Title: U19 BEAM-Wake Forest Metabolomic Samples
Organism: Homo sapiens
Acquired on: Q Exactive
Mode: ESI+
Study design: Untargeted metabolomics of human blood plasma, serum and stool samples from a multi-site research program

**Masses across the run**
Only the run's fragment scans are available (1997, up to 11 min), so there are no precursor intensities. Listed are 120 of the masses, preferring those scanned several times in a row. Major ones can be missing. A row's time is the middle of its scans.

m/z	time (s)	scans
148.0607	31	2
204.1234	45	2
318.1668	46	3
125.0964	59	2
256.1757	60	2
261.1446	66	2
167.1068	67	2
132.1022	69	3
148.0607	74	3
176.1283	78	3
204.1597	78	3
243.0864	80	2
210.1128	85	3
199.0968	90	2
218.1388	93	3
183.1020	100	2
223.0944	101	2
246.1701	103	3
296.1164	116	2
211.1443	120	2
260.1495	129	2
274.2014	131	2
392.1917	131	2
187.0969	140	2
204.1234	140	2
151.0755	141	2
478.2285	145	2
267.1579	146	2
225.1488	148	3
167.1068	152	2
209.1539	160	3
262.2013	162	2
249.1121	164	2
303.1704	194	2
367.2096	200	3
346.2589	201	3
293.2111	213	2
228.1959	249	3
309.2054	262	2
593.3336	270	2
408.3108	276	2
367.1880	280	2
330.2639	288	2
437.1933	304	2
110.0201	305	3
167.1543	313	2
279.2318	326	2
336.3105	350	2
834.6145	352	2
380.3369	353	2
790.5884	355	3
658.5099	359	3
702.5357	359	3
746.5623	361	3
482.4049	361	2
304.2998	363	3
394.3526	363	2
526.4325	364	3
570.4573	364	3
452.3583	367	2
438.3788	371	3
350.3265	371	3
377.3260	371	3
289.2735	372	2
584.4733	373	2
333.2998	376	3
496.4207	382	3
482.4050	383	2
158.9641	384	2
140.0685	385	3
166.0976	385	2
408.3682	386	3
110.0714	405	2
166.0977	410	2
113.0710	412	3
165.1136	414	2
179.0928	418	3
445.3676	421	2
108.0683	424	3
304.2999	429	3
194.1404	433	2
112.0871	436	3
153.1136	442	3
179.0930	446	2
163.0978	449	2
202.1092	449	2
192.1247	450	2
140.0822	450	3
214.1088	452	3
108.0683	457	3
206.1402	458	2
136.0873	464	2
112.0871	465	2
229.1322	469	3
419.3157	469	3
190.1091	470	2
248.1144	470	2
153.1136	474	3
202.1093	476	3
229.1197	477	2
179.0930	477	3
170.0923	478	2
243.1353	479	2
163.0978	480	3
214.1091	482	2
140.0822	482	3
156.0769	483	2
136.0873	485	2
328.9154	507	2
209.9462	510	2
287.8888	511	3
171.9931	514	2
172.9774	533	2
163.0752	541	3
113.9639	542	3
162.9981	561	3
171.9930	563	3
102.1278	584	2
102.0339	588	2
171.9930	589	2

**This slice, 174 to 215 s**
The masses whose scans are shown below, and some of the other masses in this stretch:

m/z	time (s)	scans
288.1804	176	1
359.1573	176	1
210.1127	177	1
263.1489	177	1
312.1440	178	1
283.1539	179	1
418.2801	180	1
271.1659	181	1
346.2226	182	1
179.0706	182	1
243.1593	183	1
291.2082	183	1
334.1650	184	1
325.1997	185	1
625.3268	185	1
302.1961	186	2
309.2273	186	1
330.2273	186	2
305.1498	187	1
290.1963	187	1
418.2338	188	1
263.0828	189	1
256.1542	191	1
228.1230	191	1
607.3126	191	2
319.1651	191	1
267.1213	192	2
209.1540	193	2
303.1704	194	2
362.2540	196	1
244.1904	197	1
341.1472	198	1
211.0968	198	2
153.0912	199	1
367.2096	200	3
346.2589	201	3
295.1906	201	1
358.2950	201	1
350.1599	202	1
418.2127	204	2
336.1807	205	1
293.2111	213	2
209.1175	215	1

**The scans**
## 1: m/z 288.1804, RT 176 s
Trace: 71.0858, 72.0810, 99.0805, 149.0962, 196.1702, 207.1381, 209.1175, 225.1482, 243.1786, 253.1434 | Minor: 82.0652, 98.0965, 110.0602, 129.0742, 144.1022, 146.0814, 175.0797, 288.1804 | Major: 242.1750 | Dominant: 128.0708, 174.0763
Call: Ion C14H26NO5+, likely [M+H]+ of C14H25NO5; structure open. Estimated probability 0.96. Class: Carboxylic acids and derivatives.
Annotated peaks: 71.0858 C5H11+ | 82.0652 C5H8N+ | 98.0965 C6H12N+ | 110.0602 C6H8NO+ | 128.0708 C6H10NO2+ | 144.1022 C7H14NO2+ | 146.0814 C6H12NO3+ | 174.0763 C7H12NO4+ | 242.1750 C13H24NO3+ (CH2O2 lost) | 288.1804 C14H26NO5+ (precursor)

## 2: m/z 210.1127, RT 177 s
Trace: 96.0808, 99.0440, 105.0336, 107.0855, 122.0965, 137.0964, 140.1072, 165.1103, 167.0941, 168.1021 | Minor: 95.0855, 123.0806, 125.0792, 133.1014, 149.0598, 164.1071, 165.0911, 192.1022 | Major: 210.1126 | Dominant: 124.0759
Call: The ion is C11H16NO3+. May be an in-source fragment. Estimated probability 1.00.
Annotated peaks: 95.0855 C7H11+ | 123.0806 C8H11O+ (C3H5NO2 lost) | 124.0759 C7H10NO+ (C4H6O2 lost) | 133.1014 C10H13+ (CH3NO3 lost) | 137.0964 C9H13O+ (C2H3NO2 lost) | 149.0598 C9H9O2+ (C2H7NO lost) | 164.1071 C10H14NO+ (CH2O2 lost) | 165.0911 C10H13O2+ (CH3NO lost) | 168.1021 C9H14NO2+ (C2H2O lost) | 192.1022 C11H14NO2+ (H2O lost) | 210.1126 C11H16NO3+ (precursor)

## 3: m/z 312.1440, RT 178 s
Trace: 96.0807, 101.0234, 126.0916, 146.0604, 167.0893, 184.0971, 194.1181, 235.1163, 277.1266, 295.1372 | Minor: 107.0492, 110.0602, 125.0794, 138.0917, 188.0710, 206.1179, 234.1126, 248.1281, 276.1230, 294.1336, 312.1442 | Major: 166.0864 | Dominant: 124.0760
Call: The ion is C15H22NO6+. Estimated probability 0.99.
Annotated peaks: 107.0492 C7H7O+ | 110.0602 C6H8NO+ | 124.0760 C7H10NO+ | 138.0917 C8H12NO+ | 166.0864 C9H12NO2+ | 206.1179 C12H16NO2+ | 234.1126 C13H16NO3+ (C2H6O3 lost) | 248.1281 C14H18NO3+ (CH2O2 + H2O lost) | 276.1230 C15H18NO4+ (2 H2O lost) | 294.1336 C15H20NO5+ (H2O lost) | 312.1442 C15H22NO6+ (precursor)

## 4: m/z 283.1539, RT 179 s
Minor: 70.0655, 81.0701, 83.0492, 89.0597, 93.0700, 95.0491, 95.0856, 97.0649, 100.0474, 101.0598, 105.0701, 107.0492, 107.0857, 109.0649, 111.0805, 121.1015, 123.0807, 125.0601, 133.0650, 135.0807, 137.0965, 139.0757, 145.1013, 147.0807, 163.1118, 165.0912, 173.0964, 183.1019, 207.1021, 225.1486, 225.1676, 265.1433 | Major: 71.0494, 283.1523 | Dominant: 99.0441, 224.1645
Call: The ion is C15H23O5+. Estimated probability 0.99.
Chance of each structure for C15H22O5 [M+H]+: 2,5,8,11,14-Pentadecanepentone, CC(=O)CCC(=O)CCC(=O)CCC(=O)CCC(C)=O: 0.12 | 4,4-bis(2-oxopropyl)nonane-2,5,8-trione, CC(=O)CCC(=O)C(CC(C)=O)(CC(C)=O)CC(C)=O: 0.07 | other: 0.81
Annotated peaks: 71.0494 C4H7O+ | 81.0701 C6H9+ | 83.0492 C5H7O+ | 89.0597 C4H9O2+ | 93.0700 C7H9+ | 95.0491 C6H7O+ | 95.0856 C7H11+ | 97.0649 C6H9O+ | 99.0441 C5H7O2+ | 101.0598 C5H9O2+ | 105.0701 C8H9+ | 107.0492 C7H7O+ | 107.0857 C8H11+ | 109.0649 C7H9O+ | 111.0805 C7H11O+ | 121.1015 C9H13+ | 123.0807 C8H11O+ | 125.0601 C7H9O2+ | 133.0650 C9H9O+ | 135.0807 C9H11O+ | 137.0965 C9H13O+ | 139.0757 C8H11O2+ | 145.1013 C11H13+ | 147.0807 C10H11O+ | 163.1118 C11H15O+ | 165.0912 C10H13O2+ | 173.0964 C12H13O+ | 183.1019 C10H15O3+ | 207.1021 C12H15O3+ (C3H8O2 lost) | 225.1486 C13H21O3+ (C2H2O2 lost) | 265.1433 C15H21O4+ (H2O lost) | 283.1523 C15H23O5+ (precursor)

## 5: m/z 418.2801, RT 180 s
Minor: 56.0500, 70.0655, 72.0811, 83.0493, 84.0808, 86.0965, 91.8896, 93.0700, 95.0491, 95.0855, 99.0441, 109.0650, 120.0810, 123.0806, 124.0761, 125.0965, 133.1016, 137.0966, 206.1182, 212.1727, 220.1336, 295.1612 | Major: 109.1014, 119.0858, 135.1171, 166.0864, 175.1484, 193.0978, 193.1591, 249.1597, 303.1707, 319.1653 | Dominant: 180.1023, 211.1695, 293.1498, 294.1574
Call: The ion is C21H40NO7+. This scan alone may not settle the call. Estimated probability 0.92.
Annotated peaks: 83.0493 C5H7O+ | 93.0700 C7H9+ | 95.0491 C6H7O+ | 95.0855 C7H11+ | 99.0441 C5H7O2+ | 109.0650 C7H9O+ | 109.1014 C8H13+ | 119.0858 C9H11+ | 123.0806 C8H11O+ | 125.0965 C8H13O+ | 133.1016 C10H13+ | 135.1171 C10H15+ | 137.0966 C9H13O+ | 166.0864 C9H12NO2+ | 175.1484 C13H19+ | 180.1023 C10H14NO2+ | 193.1591 C13H21O+ | 206.1182 C12H16NO2+ | 211.1695 C13H23O2+ | 220.1336 C13H18NO2+

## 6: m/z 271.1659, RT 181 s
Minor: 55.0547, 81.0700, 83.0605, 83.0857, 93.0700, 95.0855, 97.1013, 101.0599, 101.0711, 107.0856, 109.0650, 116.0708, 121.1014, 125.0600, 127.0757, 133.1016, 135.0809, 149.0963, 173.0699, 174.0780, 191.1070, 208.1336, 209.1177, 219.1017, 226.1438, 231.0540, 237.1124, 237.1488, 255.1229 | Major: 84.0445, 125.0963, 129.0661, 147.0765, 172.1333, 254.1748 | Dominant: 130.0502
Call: Tentative composition C13H23N2O4+. Estimated probability 0.79. Class: Carboxylic acids and derivatives.
Annotated peaks: 55.0547 C4H7+ | 81.0700 C6H9+ | 83.0605 C4H7N2+ | 83.0857 C6H11+ | 84.0445 C4H6NO+ | 93.0700 C7H9+ | 95.0855 C7H11+ | 97.1013 C7H13+ | 101.0599 C5H9O2+ | 101.0711 C4H9N2O+ | 107.0856 C8H11+ | 109.0650 C7H9O+ | 116.0708 C5H10NO2+ | 121.1014 C9H13+ | 125.0600 C7H9O2+ | 125.0963 C8H13O+ | 127.0757 C7H11O2+ | 129.0661 C5H9N2O2+ | 130.0502 C5H8NO3+ | 133.1016 C10H13+ | 135.0809 C9H11O+ | 147.0765 C5H11N2O3+ | 149.0963 C10H13O+ | 172.1333 C9H18NO2+ (C4H5NO2 lost) | 191.1070 C12H15O2+ | 208.1336 C12H18NO2+ (CH5NO2 lost) | 209.1177 C12H17O3+ (CH6N2O lost) | 226.1438 C12H20NO3+ (CH3NO lost)

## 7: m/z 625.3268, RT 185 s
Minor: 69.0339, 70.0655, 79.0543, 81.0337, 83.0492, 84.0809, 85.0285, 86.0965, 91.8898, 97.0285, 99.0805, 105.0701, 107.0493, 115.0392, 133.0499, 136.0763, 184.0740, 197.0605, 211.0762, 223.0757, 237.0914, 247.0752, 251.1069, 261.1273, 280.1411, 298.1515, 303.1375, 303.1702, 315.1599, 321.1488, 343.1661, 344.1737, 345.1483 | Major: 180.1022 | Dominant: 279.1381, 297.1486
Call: Small ions: 136.0763 C8H10NO+, 133.0499 C5H9O4+, 115.0392 C5H7O3+, 107.0493 C7H7O+, 105.0701 C8H9+, 99.0805 C6H11O+, 97.0285 C5H5O2+, 86.0965 C5H12N+, 85.0285 C4H5O2+, 84.0809 C5H10N+, 83.0492 C5H7O+, 81.0337 C5H5O+, 79.0543 C6H7+, 70.0655 C4H8N+, 69.0339 C4H5O+. Candidate ion formulas, none certain: C38H45N2O6+, score 0.22.

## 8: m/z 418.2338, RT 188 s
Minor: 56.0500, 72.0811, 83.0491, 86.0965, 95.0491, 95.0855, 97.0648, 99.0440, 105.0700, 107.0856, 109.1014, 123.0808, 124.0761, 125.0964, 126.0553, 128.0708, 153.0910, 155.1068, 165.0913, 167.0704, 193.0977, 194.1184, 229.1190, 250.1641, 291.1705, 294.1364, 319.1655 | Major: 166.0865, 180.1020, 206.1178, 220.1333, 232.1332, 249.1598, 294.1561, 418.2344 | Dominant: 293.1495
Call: Tentative composition C22H32N3O5+. Estimated probability 0.56.
Annotated peaks: 56.0500 C3H6N+ | 72.0811 C4H10N+ | 83.0491 C5H7O+ | 86.0965 C5H12N+ | 95.0491 C6H7O+ | 95.0855 C7H11+ | 97.0648 C6H9O+ | 99.0440 C5H7O2+ | 105.0700 C8H9+ | 107.0856 C8H11+ | 109.1014 C8H13+ | 123.0808 C8H11O+ | 124.0761 C7H10NO+ | 125.0964 C8H13O+ | 126.0553 C6H8NO2+ | 128.0708 C6H10NO2+ | 153.0910 C9H13O2+ | 155.1068 C9H15O2+ | 165.0913 C10H13O2+ | 166.0865 C9H12NO2+ | 167.0704 C9H11O3+ | 180.1020 C10H14NO2+ | 193.0977 C10H13N2O2+ | 194.1184 C11H16NO2+ | 206.1178 C12H16NO2+ | 220.1333 C13H18NO2+ | 229.1190 C10H17N2O4+ | 232.1332 C14H18NO2+ | 249.1598 C14H21N2O2+ | 291.1705 C16H23N2O3+ | 293.1495 C15H21N2O4+ | 319.1655 C17H23N2O4+ (C5H9NO lost) | 418.2344 C22H32N3O5+ (precursor)

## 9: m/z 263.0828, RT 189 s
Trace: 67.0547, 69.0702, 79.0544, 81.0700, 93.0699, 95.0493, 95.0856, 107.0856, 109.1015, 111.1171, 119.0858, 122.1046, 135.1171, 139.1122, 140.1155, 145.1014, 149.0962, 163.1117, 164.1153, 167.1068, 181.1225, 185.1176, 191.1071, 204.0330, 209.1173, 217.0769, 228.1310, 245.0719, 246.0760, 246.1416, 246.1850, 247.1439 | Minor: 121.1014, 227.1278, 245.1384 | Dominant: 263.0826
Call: Mass differences fit H2O to 245.0719. Small ions: 163.1117 C11H15O+, 145.1014 C11H13+, 135.1171 C10H15+, 121.1014 C9H13+, 119.0858 C9H11+, 93.0699 C7H9+, 81.0700 C6H9+, 79.0544 C6H7+.

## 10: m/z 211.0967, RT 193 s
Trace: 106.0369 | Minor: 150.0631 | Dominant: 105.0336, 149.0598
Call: Ion C11H15O4+, likely [M+H]+ of C11H14O4; structure open. Estimated probability 1.00. Class: Benzene and substituted derivatives.
Chance of each structure for C11H14O4 [M+H]+: 2-(2-Hydroxyethoxy)ethyl benzoate, O=C(OCCOCCO)c1ccccc1: 0.60 | other: 0.40
Annotated peaks: 105.0336 C7H5O+ | 149.0598 C9H9O2+ (C2H6O2 lost)

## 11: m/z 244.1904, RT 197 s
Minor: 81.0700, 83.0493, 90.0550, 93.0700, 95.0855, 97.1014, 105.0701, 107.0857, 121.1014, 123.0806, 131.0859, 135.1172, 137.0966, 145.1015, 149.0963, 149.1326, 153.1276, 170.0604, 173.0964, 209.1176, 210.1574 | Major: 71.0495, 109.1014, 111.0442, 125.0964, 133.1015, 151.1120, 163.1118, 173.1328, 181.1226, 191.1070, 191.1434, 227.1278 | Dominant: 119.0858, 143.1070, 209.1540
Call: Ion C13H26NO3+, likely [M+NH4]+ of C13H22O3; structure open. Estimated probability 0.93.
Annotated peaks: 71.0495 C4H7O+ | 81.0700 C6H9+ | 83.0493 C5H7O+ | 93.0700 C7H9+ | 95.0855 C7H11+ | 97.1014 C7H13+ | 105.0701 C8H9+ | 107.0857 C8H11+ | 109.1014 C8H13+ | 111.0442 C6H7O2+ | 119.0858 C9H11+ | 121.1014 C9H13+ | 123.0806 C8H11O+ | 125.0964 C8H13O+ | 131.0859 C10H11+ | 133.1015 C10H13+ | 135.1172 C10H15+ | 143.1070 C8H15O2+ | 145.1015 C11H13+ | 149.0963 C10H13O+ | 149.1326 C11H17+ | 151.1120 C10H15O+ | 153.1276 C10H17O+ (C3H9NO2 lost) | 163.1118 C11H15O+ | 173.1328 C13H17+ | 181.1226 C11H17O2+ | 191.1434 C13H19O+ (2 H2O + NH3 lost) | 209.1540 C13H21O2+ (H2O + NH3 lost)

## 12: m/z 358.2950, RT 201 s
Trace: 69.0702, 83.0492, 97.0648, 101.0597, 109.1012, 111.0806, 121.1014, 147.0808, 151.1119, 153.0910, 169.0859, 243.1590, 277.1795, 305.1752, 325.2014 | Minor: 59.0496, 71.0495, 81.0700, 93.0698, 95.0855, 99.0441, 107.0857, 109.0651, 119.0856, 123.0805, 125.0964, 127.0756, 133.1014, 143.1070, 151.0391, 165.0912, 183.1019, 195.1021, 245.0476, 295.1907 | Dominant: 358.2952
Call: Candidate ion formulas, none certain: C20H40NO4+, score 0.89. Under C20H40NO4+: fragments: 243.1590 C13H23O4+, 195.1021 C11H15O3+, 183.1019 C10H15O3+, 169.0859 C9H13O3+, 165.0912 C10H13O2+, 153.0910 C9H13O2+, 151.1119 C10H15O+, 147.0808 C10H11O+, 143.1070 C8H15O2+, 133.1014 C10H13+, 127.0756 C7H11O2+, 125.0964 C8H13O+, 123.0805 C8H11O+, 121.1014 C9H13+, 119.0856 C9H11+, 111.0806 C7H11O+, 109.1012 C8H13+, 109.0651 C7H9O+, 107.0857 C8H11+, 101.0597 C5H9O2+, 99.0441 C5H7O2+, 97.0648 C6H9O+, 95.0855 C7H11+, 93.0698 C7H9+, 83.0492 C5H7O+, 81.0700 C6H9+, 71.0495 C4H7O+, 69.0702 C5H9+, 59.0496 C3H7O+.

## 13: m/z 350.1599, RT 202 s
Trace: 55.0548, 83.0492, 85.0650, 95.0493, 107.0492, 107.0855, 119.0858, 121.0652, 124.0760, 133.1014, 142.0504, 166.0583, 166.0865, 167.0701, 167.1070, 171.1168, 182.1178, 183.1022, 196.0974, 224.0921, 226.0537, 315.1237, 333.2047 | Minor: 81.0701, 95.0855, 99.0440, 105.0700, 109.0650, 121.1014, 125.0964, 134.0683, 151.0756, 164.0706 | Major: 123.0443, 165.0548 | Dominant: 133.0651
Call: Ion C18H24NO6+, likely [M+NH4]+ of C18H20O6; structure open. Estimated probability 0.85.
Annotated peaks: 81.0701 C6H9+ | 95.0493 C6H7O+ | 95.0855 C7H11+ | 99.0440 C5H7O2+ | 105.0700 C8H9+ | 107.0855 C8H11+ | 109.0650 C7H9O+ | 121.1014 C9H13+ | 123.0443 C7H7O2+ | 125.0964 C8H13O+ | 133.0651 C9H9O+ | 151.0756 C9H11O2+ | 164.0706 C9H10NO2+ | 165.0548 C9H9O3+ | 167.1070 C10H15O2+ | 182.1178 C10H16NO2+ | 183.1022 C10H15O3+ | 224.0921 C11H14NO4+

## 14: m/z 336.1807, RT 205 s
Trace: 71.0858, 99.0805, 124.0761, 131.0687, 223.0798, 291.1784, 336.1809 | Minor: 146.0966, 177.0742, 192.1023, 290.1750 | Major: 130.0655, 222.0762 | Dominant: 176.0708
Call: Ion C18H26NO5+, likely [M+H]+ of C18H25NO5; structure open. Estimated probability 0.99. Class: Carboxylic acids and derivatives.
Chance of each structure for C18H25NO5 [M+H]+: CCCCCC(=O)CC(NC(Cc1ccccc1)C(=O)O)C(=O)O (in silico): 0.17 | other: 0.83
Annotated peaks: 130.0655 C9H8N+ | 146.0966 C10H12N+ | 176.0708 C10H10NO2+ | 192.1023 C11H14NO2+ | 222.0762 C11H12NO4+ | 290.1750 C17H24NO3+ (CH2O2 lost) | 336.1809 C18H26NO5+ (precursor)

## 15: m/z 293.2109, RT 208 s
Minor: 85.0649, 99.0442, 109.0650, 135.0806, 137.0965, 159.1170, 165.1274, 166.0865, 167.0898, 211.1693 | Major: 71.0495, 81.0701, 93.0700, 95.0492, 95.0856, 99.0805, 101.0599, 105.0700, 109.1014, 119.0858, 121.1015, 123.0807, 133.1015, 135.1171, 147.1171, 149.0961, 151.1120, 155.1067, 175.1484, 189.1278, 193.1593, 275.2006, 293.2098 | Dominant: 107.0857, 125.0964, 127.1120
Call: The ion is C18H29O3+. Estimated probability 1.00.
Annotated peaks: 71.0495 C4H7O+ | 81.0701 C6H9+ | 85.0649 C5H9O+ | 93.0700 C7H9+ | 95.0492 C6H7O+ | 95.0856 C7H11+ | 99.0442 C5H7O2+ | 99.0805 C6H11O+ | 101.0599 C5H9O2+ | 105.0700 C8H9+ | 107.0857 C8H11+ | 109.0650 C7H9O+ | 109.1014 C8H13+ | 119.0858 C9H11+ | 121.1015 C9H13+ | 123.0807 C8H11O+ | 125.0964 C8H13O+ | 127.1120 C8H15O+ | 133.1015 C10H13+ | 135.0806 C9H11O+ | 135.1171 C10H15+ | 137.0965 C9H13O+ | 147.1171 C11H15+ | 149.0961 C10H13O+ | 151.1120 C10H15O+ | 155.1067 C9H15O2+ | 159.1170 C12H15+ | 165.1274 C11H17O+ | 175.1484 C13H19+ | 189.1278 C13H17O+ | 193.1593 C13H21O+ | 211.1693 C13H23O2+ (C5H6O lost) | 275.2006 C18H27O2+ (H2O lost) | 293.2098 C18H29O3+ (precursor)

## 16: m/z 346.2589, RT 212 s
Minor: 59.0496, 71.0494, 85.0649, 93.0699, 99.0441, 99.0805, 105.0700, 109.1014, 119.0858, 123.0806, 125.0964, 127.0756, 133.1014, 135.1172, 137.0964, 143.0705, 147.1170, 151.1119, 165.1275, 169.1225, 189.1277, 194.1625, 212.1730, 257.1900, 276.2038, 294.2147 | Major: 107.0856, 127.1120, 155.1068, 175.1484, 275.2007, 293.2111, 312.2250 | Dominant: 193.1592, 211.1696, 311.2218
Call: Ion C18H36NO5+, likely [M+NH4]+ of C18H32O5; structure open. Estimated probability 0.92.
Annotated peaks: 59.0496 C3H7O+ | 71.0494 C4H7O+ | 85.0649 C5H9O+ | 93.0699 C7H9+ | 99.0441 C5H7O2+ | 99.0805 C6H11O+ | 105.0700 C8H9+ | 107.0856 C8H11+ | 109.1014 C8H13+ | 119.0858 C9H11+ | 123.0806 C8H11O+ | 125.0964 C8H13O+ | 127.0756 C7H11O2+ | 127.1120 C8H15O+ | 133.1014 C10H13+ | 135.1172 C10H15+ | 137.0964 C9H13O+ | 143.0705 C7H11O3+ | 147.1170 C11H15+ | 151.1119 C10H15O+ | 155.1068 C9H15O2+ | 165.1275 C11H17O+ | 169.1225 C10H17O2+ | 175.1484 C13H19+ | 189.1277 C13H17O+ | 211.1696 C13H23O2+ | 257.1900 C18H25O+ | 275.2007 C18H27O2+ | 293.2111 C18H29O3+ (2 H2O + NH3 lost) | 311.2218 C18H31O4+ (H2O + NH3 lost)

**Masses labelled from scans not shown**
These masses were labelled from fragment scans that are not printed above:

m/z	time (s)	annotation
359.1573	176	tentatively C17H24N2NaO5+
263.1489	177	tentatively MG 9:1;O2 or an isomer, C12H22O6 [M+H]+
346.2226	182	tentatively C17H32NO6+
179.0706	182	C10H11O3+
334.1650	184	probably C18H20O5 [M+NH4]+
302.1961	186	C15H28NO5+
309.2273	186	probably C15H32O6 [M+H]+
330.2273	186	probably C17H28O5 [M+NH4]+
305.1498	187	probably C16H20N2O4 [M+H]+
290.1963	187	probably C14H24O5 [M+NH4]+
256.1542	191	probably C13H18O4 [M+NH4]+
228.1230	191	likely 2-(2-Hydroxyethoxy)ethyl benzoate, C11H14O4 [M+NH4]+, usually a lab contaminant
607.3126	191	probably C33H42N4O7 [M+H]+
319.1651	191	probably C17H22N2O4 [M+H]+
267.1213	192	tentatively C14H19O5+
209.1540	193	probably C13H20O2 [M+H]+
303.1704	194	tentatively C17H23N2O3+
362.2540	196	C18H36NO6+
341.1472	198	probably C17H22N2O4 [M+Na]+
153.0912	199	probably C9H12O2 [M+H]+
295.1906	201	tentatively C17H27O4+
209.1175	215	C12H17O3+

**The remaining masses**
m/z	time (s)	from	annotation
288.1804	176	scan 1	probably C14H25NO5 [M+H]+
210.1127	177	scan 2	C11H16NO3+
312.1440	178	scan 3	C15H22NO6+
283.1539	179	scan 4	C15H23O5+
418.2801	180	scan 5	probably C21H40NO7+
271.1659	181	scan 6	tentatively C13H23N2O4+
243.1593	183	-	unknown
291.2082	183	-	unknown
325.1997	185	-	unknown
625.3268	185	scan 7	unknown
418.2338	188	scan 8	tentatively C22H32N3O5+
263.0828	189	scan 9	unknown
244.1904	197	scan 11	probably C13H22O3 [M+NH4]+
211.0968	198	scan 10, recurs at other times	probably C11H14O4 [M+H]+ (perhaps background, or a peak's tail)
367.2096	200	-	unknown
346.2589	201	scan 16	probably C18H32O5 [M+NH4]+
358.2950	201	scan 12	unknown
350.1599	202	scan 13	probably C18H20O6 [M+NH4]+
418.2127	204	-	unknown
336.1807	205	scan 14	probably C18H25NO5 [M+H]+
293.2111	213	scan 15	C18H29O3+